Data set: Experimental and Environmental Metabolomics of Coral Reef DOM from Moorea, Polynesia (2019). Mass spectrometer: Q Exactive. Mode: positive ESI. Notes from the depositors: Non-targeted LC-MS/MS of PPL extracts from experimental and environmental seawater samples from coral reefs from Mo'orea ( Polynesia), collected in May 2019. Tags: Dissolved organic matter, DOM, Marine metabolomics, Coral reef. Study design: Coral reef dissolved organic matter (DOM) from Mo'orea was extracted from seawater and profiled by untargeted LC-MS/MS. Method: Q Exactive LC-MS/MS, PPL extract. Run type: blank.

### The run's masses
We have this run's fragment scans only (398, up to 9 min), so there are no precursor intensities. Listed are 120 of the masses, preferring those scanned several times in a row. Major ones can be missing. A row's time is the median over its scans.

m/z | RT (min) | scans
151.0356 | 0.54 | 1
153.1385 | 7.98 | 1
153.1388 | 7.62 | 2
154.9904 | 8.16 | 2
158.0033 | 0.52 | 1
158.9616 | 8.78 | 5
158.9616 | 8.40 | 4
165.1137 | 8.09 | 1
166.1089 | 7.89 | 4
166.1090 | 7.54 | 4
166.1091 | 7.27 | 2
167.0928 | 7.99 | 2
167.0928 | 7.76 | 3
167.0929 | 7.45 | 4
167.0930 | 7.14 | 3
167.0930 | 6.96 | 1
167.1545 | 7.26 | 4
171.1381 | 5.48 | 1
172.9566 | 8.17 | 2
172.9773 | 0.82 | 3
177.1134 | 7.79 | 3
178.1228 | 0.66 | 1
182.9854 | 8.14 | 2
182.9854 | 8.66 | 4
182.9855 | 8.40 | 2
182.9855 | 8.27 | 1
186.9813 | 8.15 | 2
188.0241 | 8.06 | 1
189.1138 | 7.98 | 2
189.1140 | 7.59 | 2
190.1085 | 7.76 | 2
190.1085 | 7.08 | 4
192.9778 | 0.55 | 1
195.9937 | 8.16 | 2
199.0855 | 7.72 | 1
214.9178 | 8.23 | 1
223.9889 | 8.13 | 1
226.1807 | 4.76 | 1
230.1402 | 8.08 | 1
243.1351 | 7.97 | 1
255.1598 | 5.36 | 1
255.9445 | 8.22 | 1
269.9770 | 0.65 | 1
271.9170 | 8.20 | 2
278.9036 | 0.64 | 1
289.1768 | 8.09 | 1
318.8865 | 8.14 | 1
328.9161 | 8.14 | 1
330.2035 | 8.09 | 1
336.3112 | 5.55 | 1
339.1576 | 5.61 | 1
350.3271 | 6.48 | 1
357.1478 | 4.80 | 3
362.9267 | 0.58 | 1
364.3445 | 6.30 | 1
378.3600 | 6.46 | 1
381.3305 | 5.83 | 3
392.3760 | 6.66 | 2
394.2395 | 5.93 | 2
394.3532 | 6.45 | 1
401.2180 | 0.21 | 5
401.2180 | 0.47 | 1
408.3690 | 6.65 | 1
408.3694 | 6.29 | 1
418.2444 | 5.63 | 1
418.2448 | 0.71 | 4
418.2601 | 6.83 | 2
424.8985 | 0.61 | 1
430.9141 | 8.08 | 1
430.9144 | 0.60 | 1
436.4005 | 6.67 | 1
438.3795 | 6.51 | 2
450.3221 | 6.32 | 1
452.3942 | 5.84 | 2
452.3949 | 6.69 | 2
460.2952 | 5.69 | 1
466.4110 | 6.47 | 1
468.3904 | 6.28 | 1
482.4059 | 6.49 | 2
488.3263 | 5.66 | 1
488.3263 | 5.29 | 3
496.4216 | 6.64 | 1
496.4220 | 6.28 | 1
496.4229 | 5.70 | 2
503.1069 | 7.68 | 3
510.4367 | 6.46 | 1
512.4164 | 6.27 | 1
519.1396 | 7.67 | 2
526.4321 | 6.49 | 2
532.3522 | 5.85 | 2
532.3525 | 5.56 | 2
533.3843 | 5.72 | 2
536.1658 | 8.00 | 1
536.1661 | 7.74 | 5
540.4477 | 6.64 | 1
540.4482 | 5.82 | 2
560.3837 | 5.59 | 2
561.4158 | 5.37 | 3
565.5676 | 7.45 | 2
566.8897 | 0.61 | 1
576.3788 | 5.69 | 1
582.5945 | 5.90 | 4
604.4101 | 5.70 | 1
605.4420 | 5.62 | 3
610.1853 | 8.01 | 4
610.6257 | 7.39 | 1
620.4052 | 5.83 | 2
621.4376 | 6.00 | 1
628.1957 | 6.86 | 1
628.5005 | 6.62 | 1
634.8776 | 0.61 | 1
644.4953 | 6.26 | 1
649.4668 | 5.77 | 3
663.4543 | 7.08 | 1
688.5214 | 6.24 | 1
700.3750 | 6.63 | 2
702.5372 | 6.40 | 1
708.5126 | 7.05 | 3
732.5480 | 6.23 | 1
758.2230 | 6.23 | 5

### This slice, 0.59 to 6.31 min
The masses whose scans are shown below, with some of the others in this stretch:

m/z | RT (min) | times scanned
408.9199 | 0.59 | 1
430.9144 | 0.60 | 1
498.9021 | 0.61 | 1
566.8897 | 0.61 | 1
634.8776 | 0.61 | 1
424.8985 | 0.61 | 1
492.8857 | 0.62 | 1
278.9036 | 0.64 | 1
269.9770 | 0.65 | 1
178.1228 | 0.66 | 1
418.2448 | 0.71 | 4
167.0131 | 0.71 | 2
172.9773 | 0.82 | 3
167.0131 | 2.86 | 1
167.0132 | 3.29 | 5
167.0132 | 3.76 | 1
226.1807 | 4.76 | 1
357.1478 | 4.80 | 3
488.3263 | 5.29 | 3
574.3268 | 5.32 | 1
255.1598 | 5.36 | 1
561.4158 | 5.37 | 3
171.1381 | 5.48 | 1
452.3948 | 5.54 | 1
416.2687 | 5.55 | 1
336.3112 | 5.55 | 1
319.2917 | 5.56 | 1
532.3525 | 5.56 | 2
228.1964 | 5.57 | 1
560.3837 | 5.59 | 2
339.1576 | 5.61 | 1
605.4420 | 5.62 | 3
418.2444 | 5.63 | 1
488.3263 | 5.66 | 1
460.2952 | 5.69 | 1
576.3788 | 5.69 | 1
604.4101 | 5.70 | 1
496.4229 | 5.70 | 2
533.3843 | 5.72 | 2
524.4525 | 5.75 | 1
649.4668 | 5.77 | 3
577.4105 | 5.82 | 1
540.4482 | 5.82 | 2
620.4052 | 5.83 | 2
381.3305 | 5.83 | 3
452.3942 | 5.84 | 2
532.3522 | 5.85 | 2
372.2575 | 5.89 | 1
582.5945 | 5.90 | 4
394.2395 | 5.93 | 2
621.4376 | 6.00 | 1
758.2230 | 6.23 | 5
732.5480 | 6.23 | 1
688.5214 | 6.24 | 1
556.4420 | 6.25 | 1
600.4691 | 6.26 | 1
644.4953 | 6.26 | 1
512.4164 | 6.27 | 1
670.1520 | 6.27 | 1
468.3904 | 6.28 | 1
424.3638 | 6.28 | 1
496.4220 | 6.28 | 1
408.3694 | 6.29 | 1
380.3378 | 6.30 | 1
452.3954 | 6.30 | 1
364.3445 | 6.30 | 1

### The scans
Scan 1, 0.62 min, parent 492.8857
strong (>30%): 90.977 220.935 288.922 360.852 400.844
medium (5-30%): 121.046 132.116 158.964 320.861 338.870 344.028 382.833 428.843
Likely inorganic or metal-containing ion. (p = 0.80)

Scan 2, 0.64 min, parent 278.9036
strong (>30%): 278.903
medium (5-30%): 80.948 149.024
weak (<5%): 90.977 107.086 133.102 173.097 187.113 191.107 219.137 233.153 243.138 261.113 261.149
Unknown.

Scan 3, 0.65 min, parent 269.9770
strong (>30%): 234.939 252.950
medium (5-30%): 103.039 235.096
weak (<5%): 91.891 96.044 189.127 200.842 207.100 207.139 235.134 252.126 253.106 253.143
Ion formula probably C10H9BrNO3+. This scan alone may not settle the call. (p = 0.74).
Fragment ions:
96.044 = C5H6NO+ loss of C5H3BrO2
103.039 = C4H7O3+ loss of C6H2BrN
252.950 = C10H6BrO3+ loss of NH3

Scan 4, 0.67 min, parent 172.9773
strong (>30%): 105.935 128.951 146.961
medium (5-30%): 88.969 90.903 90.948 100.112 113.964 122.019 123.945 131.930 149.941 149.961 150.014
Likely inorganic or metal-containing ion. (p = 0.80)

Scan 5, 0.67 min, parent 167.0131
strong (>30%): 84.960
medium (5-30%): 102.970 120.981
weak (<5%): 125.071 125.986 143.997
Likely inorganic or metal-containing ion. (p = 0.80)

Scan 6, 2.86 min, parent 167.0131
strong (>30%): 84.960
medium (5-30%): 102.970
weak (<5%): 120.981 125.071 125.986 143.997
Likely inorganic or metal-containing ion. (p = 0.80)

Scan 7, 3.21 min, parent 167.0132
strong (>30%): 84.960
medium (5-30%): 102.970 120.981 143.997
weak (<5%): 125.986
Likely inorganic or metal-containing ion. (p = 0.80)

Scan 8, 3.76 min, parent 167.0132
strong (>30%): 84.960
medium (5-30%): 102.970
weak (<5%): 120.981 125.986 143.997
Likely inorganic or metal-containing ion. (p = 0.80)

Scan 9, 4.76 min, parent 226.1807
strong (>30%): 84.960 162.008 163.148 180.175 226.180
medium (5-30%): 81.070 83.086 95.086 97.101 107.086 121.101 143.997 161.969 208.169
Ion formula probably C13H24NO2+. (p = 0.80).
Fragment ions:
81.070 = C6H9+ loss of C7H15NO2
83.086 = C6H11+ loss of C7H13NO2
95.086 = C7H11+ loss of C6H13NO2
97.101 = C7H13+ loss of C6H11NO2
107.086 = C8H11+ loss of C5H13NO2
121.101 = C9H13+ loss of C4H11NO2
163.148 = C12H19+ loss of CH5NO2
180.175 = C12H22N+ loss of CH2O2
208.169 = C13H22NO+ loss of H2O
226.180 = C13H24NO2+ precursor

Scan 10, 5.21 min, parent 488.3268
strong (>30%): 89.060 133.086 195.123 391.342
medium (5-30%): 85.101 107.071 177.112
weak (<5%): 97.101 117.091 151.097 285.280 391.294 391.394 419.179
[M+NH4]+ of C22H46O8S; a weak lead is CCCCCCCCCCCCCCOCCOCCOCCOCCOS(=O)(=O)O or something close to it. (p = 0.52). Likely class: Organic sulfuric acids and derivatives.
Fragment ions:
85.101 = C6H13+
89.060 = C4H9O2+
107.071 = C4H11O3+
133.086 = C6H13O3+
151.097 = C6H15O4+
177.112 = C8H17O4+
195.123 = C8H19O5+
391.342 = C22H47O5+ loss of H3NO3S
Candidates for C22H46O8S [M+NH4]+, with the chance of each:
47% CCCCCCCCCCCCCCOCCOCCOCCOCCOS(=O)(=O)O
53% not listed

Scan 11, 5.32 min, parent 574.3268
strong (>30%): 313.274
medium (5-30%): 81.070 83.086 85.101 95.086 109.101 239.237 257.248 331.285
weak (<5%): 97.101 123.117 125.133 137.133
Tentatively the lipid SQMG 16:0 (C25H48O11S, [M+NH4]+). (p = 0.59).
Fragment ions:
81.070 = C6H9+
83.086 = C6H11+
85.101 = C6H13+
95.086 = C7H11+
97.101 = C7H13+
109.101 = C8H13+
123.117 = C9H15+
239.237 = C16H31O+
257.248 = C16H33O2+
313.274 = C19H37O3+
331.285 = C19H39O4+

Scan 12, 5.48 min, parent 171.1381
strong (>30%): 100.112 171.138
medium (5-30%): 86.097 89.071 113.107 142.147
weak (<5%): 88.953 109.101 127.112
Ion C10H19O2+, likely [M+H]+ of C10H18O2; structure open. Some main peaks are unassigned, so the spectrum may be mixed.

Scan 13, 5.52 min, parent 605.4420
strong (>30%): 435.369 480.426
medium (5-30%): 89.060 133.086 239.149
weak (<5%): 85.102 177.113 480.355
Fragments with one fitting formula: 133.086 C6H13O3+, 89.060 C4H9O2+. Possible markers: 89.060 (polyethylene glycol unit).

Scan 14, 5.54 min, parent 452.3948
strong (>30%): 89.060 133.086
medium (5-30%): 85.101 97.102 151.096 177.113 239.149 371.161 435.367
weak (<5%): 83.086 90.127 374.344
[M+NH4]+ of C24H50O6; a weak lead is CCCCCCCCCCCCCCOCCOCCOCCOCCOCCO or something close to it. (p = 0.63). Likely class: Organooxygen compounds.
Fragment ions:
83.086 = C6H11+
85.101 = C6H13+
97.102 = C7H13+
151.096 = C6H15O4+
239.149 = C10H23O6+

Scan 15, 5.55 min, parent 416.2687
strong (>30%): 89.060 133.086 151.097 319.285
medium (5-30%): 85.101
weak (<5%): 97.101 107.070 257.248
[M+NH4]+ of C18H38O7S; probably 2-[2-(2-dodecoxyethoxy)ethoxy]ethyl hydrogen sulfate, CCCCCCCCCCCCOCCOCCOCCOS(=O)(=O)O or a near isomer. (p = 0.70). Likely class: Organic sulfuric acids and derivatives.
Fragment ions:
85.101 = C6H13+
89.060 = C4H9O2+
107.070 = C4H11O3+
133.086 = C6H13O3+
151.097 = C6H15O4+
257.248 = C16H33O2+
319.285 = C18H39O4+ loss of H3NO3S

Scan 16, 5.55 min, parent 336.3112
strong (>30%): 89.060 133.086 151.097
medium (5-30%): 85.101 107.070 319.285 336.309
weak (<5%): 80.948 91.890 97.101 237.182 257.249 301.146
[M+NH4]+ of C18H38O4; a weak lead is Triethylene Glycol Monododecyl Ether, CCCCCCCCCCCCOCCOCCOCCO or something close to it. (p = 0.60).
Fragment ions:
85.101 = C6H13+
107.070 = C4H11O3+
151.097 = C6H15O4+ loss of C12H27N
319.285 = C18H39O4+ loss of NH3
336.309 = C18H42NO4+ precursor

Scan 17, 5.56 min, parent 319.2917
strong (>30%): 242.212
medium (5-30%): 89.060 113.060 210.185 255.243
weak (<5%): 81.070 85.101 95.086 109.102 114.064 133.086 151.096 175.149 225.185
Fragments with one fitting formula: 113.060 C6H9O2+, 89.060 C4H9O2+. Possible markers: 89.060 (polyethylene glycol unit).

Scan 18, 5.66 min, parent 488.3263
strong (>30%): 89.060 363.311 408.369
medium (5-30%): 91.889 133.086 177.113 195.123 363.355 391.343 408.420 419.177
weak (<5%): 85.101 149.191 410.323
[M+NH4]+ of C22H46O8S; a weak lead is CCCCCCCCCCCCCCOCCOCCOCCOCCOS(=O)(=O)O or something close to it. (p = 0.60). Likely class: Organic sulfuric acids and derivatives. This scan alone may not settle the call.
Fragment ions:
85.101 = C6H13+
89.060 = C4H9O2+
133.086 = C6H13O3+
195.123 = C8H19O5+
363.311 = C20H43O5+ loss of C2H7NO3S
391.343 = C22H47O5+ loss of H3NO3S

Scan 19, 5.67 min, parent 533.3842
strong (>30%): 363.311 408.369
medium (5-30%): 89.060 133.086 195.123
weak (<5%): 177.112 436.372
Fragments with one fitting formula: 133.086 C6H13O3+, 89.060 C4H9O2+.

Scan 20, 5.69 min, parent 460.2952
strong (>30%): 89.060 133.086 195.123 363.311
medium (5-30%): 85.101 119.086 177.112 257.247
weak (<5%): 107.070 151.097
[M+NH4]+ of C20H42O8S; probably CCCCCCCCCCCCOCCOCCOCCOCCOS(=O)(=O)O or a near isomer. (p = 0.75). Likely class: Organic sulfuric acids and derivatives.
Fragment ions:
85.101 = C6H13+
89.060 = C4H9O2+
119.086 = C9H11+
133.086 = C6H13O3+
151.097 = C6H15O4+
177.112 = C8H17O4+
195.123 = C8H19O5+
257.247 = C16H33O2+
363.311 = C20H43O5+ loss of H3NO3S

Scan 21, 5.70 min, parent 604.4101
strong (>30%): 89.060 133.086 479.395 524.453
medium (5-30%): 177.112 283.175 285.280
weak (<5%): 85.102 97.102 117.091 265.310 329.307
Ion formula probably C28H62NO10S+. This spectrum alone may not be enough to confirm it. (p = 0.53).
Fragment ions:
85.102 = C6H13+
89.060 = C4H9O2+
133.086 = C6H13O3+
177.112 = C8H17O4+
283.175 = C12H27O7+
285.280 = C18H37O2+
479.395 = C26H55O7+ loss of C2H7NO3S
Candidates for C28H58O10S [M+NH4]+, with the chance of each:
30% CCCCCCCCCCCCCCCCOCCOCCOCCOCCOCCOCCOS(=O)(=O)O
70% not listed

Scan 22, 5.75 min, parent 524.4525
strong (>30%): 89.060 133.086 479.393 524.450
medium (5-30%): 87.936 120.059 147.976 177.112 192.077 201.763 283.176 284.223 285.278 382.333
Ion C28H62NO7+, likely [M+NH4]+ of C28H58O7; structure open. (p = 0.82).
Fragment ions:
283.176 = C12H27O7+
284.223 = C16H30NO3+
285.278 = C18H37O2+
479.393 = C26H55O7+ loss of C2H7N
524.450 = C28H62NO7+ precursor
Candidates for C28H58O7 [M+NH4]+, with the chance of each:
50% CCCCCCCCCCCCCCCCOCCOCCOCCOCCOCCOCCO
50% not listed

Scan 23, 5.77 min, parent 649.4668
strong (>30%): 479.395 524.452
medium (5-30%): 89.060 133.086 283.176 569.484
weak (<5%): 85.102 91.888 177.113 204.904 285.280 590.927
Fragments with one fitting formula: 133.086 C6H13O3+, 89.060 C4H9O2+. Possible markers: 133.086 (polyethylene glycol unit), 89.060 (polyethylene glycol unit).

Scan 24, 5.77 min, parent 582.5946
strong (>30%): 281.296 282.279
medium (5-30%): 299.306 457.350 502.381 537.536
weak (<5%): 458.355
[M+NH4]+ of C36H72N2O2; a weak lead is N-[2-(hexadecanoylamino)ethyl]octadecanamide, CCCCCCCCCCCCCCCCCC(=O)NCCNC(=O)CCCCCCCCCCCCCCC or something close to it. (p = 0.63).
Fragment ions:
281.296 = C18H37N2+
282.279 = C18H36NO+
299.306 = C18H39N2O+
537.536 = C34H69N2O2+ loss of C2H7N

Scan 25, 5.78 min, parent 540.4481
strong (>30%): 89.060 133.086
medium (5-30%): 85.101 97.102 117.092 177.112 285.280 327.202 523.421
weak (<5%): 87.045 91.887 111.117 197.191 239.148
[M+NH4]+ of C28H58O8; a weak lead is CCCCCCCCCCCCCCOCCOCCOCCOCCOCCOCCOCCO or something close to it. (p = 0.51).
Fragment ions:
85.101 = C6H13+
97.102 = C7H13+
111.117 = C8H15+
117.092 = C6H13O2+
327.202 = C14H31O8+
523.421 = C28H59O8+ loss of NH3

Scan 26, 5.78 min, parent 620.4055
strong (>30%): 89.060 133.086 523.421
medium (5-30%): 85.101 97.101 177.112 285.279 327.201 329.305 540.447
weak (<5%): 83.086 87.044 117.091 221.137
[M+NH4]+ of C28H58O11S; probably CCCCCCCCCCCCCCOCCOCCOCCOCCOCCOCCOCCOS(=O)(=O)O or a near isomer. (p = 0.72). Likely class: Organic sulfuric acids and derivatives.
Fragment ions:
83.086 = C6H11+
85.101 = C6H13+
87.044 = C4H7O2+
89.060 = C4H9O2+
97.101 = C7H13+
117.091 = C6H13O2+
133.086 = C6H13O3+
177.112 = C8H17O4+
285.279 = C18H37O2+
327.201 = C14H31O8+
329.305 = C20H41O3+
523.421 = C28H59O8+ loss of H3NO3S

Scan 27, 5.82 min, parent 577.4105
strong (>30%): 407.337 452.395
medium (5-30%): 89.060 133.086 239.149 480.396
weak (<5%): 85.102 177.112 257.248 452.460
Fragments with one fitting formula: 133.086 C6H13O3+, 89.060 C4H9O2+. Possible markers: 133.086 (polyethylene glycol unit), 89.060 (polyethylene glycol unit).

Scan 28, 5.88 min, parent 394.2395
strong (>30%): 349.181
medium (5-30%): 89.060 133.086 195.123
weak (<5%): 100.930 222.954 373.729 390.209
Precursor loses C2H7N to 349.181. Fragments with one fitting formula: 133.086 C6H13O3+, 89.060 C4H9O2+.

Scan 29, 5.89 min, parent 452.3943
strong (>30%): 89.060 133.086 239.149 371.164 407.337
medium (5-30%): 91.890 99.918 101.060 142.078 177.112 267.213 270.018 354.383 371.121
Ion formula C24H54NO6+; adduct and structure open. (p = 0.93).
Fragment ions:
101.060 = C5H9O2+
239.149 = C10H23O6+
407.337 = C22H47O6+ loss of C2H7N

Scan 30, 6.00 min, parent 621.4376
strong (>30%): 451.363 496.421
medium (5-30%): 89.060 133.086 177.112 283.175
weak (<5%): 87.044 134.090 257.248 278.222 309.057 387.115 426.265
Ion formula probably C32H62NO10+. What was isolated is the M+1 isotope of that ion.

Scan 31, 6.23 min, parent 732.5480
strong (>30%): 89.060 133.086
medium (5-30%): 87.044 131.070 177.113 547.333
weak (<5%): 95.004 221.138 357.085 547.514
[M+NH4]+ of C36H74O13; a weak lead is CCCCCCCCCCCCOCCOCCOCCOCCOCCOCCOCCOCCOCCOCCOCCOCCO or something close to it. (p = 0.58). Likely class: Organooxygen compounds.
Fragment ions:
87.044 = C4H7O2+
89.060 = C4H9O2+
131.070 = C6H11O3+
133.086 = C6H13O3+
177.113 = C8H17O4+
547.333 = C24H51O13+ loss of C12H27N

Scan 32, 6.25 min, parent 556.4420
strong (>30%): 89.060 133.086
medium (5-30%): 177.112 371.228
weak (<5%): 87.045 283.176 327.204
[M+NH4]+ of C28H58O9; probably Octaethylene glycol monododecyl ether, CCCCCCCCCCCCOCCOCCOCCOCCOCCOCCOCCOCCO or a near isomer. (p = 0.75).
Fragment ions:
89.060 = C4H9O2+
133.086 = C6H13O3+
177.112 = C8H17O4+
371.228 = C16H35O9+ loss of C12H27N

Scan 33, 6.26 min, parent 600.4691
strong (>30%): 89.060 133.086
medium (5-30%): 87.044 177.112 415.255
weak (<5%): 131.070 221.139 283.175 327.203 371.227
[M+NH4]+ of C30H62O10; probably Polidocanol, CCCCCCCCCCCCOCCOCCOCCOCCOCCOCCOCCOCCOCCO or a near isomer. (p = 0.86). Likely class: Organooxygen compounds.
Fragment ions:
87.044 = C4H7O2+
89.060 = C4H9O2+
133.086 = C6H13O3+
177.112 = C8H17O4+
221.139 = C10H21O5+
415.255 = C18H39O10+ loss of C12H27N

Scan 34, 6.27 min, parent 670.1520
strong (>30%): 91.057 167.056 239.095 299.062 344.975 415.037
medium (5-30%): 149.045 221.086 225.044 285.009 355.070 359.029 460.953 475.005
Likely siloxane background ion. (p = 0.95)

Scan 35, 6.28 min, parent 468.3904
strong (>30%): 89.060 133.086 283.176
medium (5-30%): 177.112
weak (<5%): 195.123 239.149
Ion C24H54NO7+, likely [M+NH4]+ of C24H50O7; structure open. (p = 0.84).
Fragment ions:
195.123 = C8H19O5+
239.149 = C10H23O6+
283.176 = C12H27O7+ loss of C12H27N
Candidates for C24H50O7 [M+NH4]+, with the chance of each:
38% Hexaethylene glycol monododecyl ether, CCCCCCCCCCCCOCCOCCOCCOCCOCCOCCO
5% CCCCCCCCCCC(C)OCCOCCOCCOCCOCCOCCO (in silico)
57% not listed

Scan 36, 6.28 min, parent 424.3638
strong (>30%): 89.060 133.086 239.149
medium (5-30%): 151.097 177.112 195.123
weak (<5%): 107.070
[M+NH4]+ of C22H46O6; probably Laureth-5, CCCCCCCCCCCCOCCOCCOCCOCCOCCO or a near isomer. (p = 0.78). Likely class: Organooxygen compounds.
Fragment ions:
151.097 = C6H15O4+
195.123 = C8H19O5+
239.149 = C10H23O6+ loss of C12H27N
Candidates for C22H46O6 [M+NH4]+, with the chance of each:
49% Laureth-5, CCCCCCCCCCCCOCCOCCOCCOCCOCCO
17% CCCCCCCCCCC(C)OCCOCCOCCOCCOCCO
9% CCCCCCCCCC(CC)OCCOCCOCCOCCOCCO
4% CCCCCCCC(CCCC)OCCOCCOCCOCCOCCO
21% not listed

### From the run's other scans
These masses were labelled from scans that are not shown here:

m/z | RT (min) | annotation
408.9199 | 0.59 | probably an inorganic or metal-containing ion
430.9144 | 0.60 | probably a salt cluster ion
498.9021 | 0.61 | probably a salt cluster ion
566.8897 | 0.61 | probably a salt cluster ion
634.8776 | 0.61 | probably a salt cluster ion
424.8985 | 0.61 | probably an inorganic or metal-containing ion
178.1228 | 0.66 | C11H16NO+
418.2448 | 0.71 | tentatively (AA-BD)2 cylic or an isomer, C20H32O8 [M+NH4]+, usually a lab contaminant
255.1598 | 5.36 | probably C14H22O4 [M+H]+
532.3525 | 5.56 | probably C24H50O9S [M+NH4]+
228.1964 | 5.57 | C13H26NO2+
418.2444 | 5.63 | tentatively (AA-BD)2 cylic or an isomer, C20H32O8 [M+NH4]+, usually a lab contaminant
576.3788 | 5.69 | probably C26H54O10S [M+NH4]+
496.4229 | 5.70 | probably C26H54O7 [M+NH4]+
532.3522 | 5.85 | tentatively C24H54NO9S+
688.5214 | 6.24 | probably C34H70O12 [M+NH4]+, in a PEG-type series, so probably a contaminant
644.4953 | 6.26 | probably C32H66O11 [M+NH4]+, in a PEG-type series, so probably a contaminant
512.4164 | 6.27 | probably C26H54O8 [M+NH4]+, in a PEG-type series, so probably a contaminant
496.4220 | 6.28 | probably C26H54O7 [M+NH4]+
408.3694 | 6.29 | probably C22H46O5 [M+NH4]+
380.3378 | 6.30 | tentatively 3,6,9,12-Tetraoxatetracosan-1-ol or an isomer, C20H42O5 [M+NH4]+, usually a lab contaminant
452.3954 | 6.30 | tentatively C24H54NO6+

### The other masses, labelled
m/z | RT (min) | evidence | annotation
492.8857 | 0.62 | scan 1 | probably an inorganic or metal-containing ion
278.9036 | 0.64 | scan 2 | no label
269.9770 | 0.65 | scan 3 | tentatively C10H9BrNO3+
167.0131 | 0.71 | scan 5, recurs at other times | probably an inorganic or metal-containing ion (perhaps background, or a peak's tail)
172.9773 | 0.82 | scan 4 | probably an inorganic or metal-containing ion
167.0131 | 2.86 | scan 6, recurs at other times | probably an inorganic or metal-containing ion (perhaps background, or a peak's tail)
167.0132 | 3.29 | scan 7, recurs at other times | probably an inorganic or metal-containing ion (perhaps background, or a peak's tail)
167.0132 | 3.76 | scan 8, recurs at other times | probably an inorganic or metal-containing ion (perhaps background, or a peak's tail)
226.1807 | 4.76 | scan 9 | tentatively C13H24NO2+
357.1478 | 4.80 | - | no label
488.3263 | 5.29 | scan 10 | tentatively CCCCCCCCCCCCCCOCCOCCOCCOCCOS(=O)(=O)O or an isomer, C22H46O8S [M+NH4]+, usually a lab contaminant
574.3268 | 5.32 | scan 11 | tentatively SQMG 16:0, C25H48O11S [M+NH4]+
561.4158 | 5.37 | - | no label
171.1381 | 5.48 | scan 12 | probably C10H18O2 [M+H]+ (the spectrum may be mixed)
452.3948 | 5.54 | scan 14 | tentatively CCCCCCCCCCCCCCOCCOCCOCCOCCOCCO or an isomer, C24H50O6 [M+NH4]+, usually a lab contaminant
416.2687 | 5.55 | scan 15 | likely 2-[2-(2-dodecoxyethoxy)ethoxy]ethyl hydrogen sulfate or an isomer, C18H38O7S [M+NH4]+, usually a lab contaminant
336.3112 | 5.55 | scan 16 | tentatively Triethylene Glycol Monododecyl Ether or an isomer, C18H38O4 [M+NH4]+, usually a lab contaminant
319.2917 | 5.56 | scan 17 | no label
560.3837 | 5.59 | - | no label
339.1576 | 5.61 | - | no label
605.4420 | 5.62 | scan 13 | no label
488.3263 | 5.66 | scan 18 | tentatively CCCCCCCCCCCCCCOCCOCCOCCOCCOS(=O)(=O)O or an isomer, C22H46O8S [M+NH4]+, usually a lab contaminant
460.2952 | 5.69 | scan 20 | likely CCCCCCCCCCCCOCCOCCOCCOCCOS(=O)(=O)O or an isomer, C20H42O8S [M+NH4]+, usually a lab contaminant
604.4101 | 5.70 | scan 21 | tentatively C28H62NO10S+
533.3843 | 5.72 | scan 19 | no label
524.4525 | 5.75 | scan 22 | probably C28H58O7 [M+NH4]+
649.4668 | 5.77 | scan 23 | no label
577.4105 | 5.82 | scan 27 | no label
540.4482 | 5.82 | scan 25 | tentatively CCCCCCCCCCCCCCOCCOCCOCCOCCOCCOCCOCCO or an isomer, C28H58O8 [M+NH4]+, usually a lab contaminant
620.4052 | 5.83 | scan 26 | likely CCCCCCCCCCCCCCOCCOCCOCCOCCOCCOCCOCCOS(=O)(=O)O or an isomer, C28H58O11S [M+NH4]+, usually a lab contaminant
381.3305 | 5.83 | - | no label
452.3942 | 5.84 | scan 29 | C24H54NO6+
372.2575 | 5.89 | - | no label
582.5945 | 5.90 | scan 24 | tentatively N-[2-(hexadecanoylamino)ethyl]octadecanamide or an isomer, C36H72N2O2 [M+NH4]+, usually a lab contaminant
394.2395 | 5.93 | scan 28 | no label
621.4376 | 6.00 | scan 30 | perhaps an isotope peak of C32H62NO10+
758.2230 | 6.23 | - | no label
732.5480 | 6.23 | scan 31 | tentatively CCCCCCCCCCCCOCCOCCOCCOCCOCCOCCOCCOCCOCCOCCOCCOCCO or an isomer, C36H74O13 [M+NH4]+, usually a lab contaminant
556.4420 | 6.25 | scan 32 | likely Octaethylene glycol monododecyl ether or an isomer, C28H58O9 [M+NH4]+, usually a lab contaminant
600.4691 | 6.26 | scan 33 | likely Polidocanol or an isomer, C30H62O10 [M+NH4]+, usually a lab contaminant
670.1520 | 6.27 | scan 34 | probably a siloxane background ion
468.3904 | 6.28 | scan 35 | probably C24H50O7 [M+NH4]+, in a PEG-type series, so probably a contaminant
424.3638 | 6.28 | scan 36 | likely Laureth-5 or an isomer, C22H46O6 [M+NH4]+, usually a lab contaminant
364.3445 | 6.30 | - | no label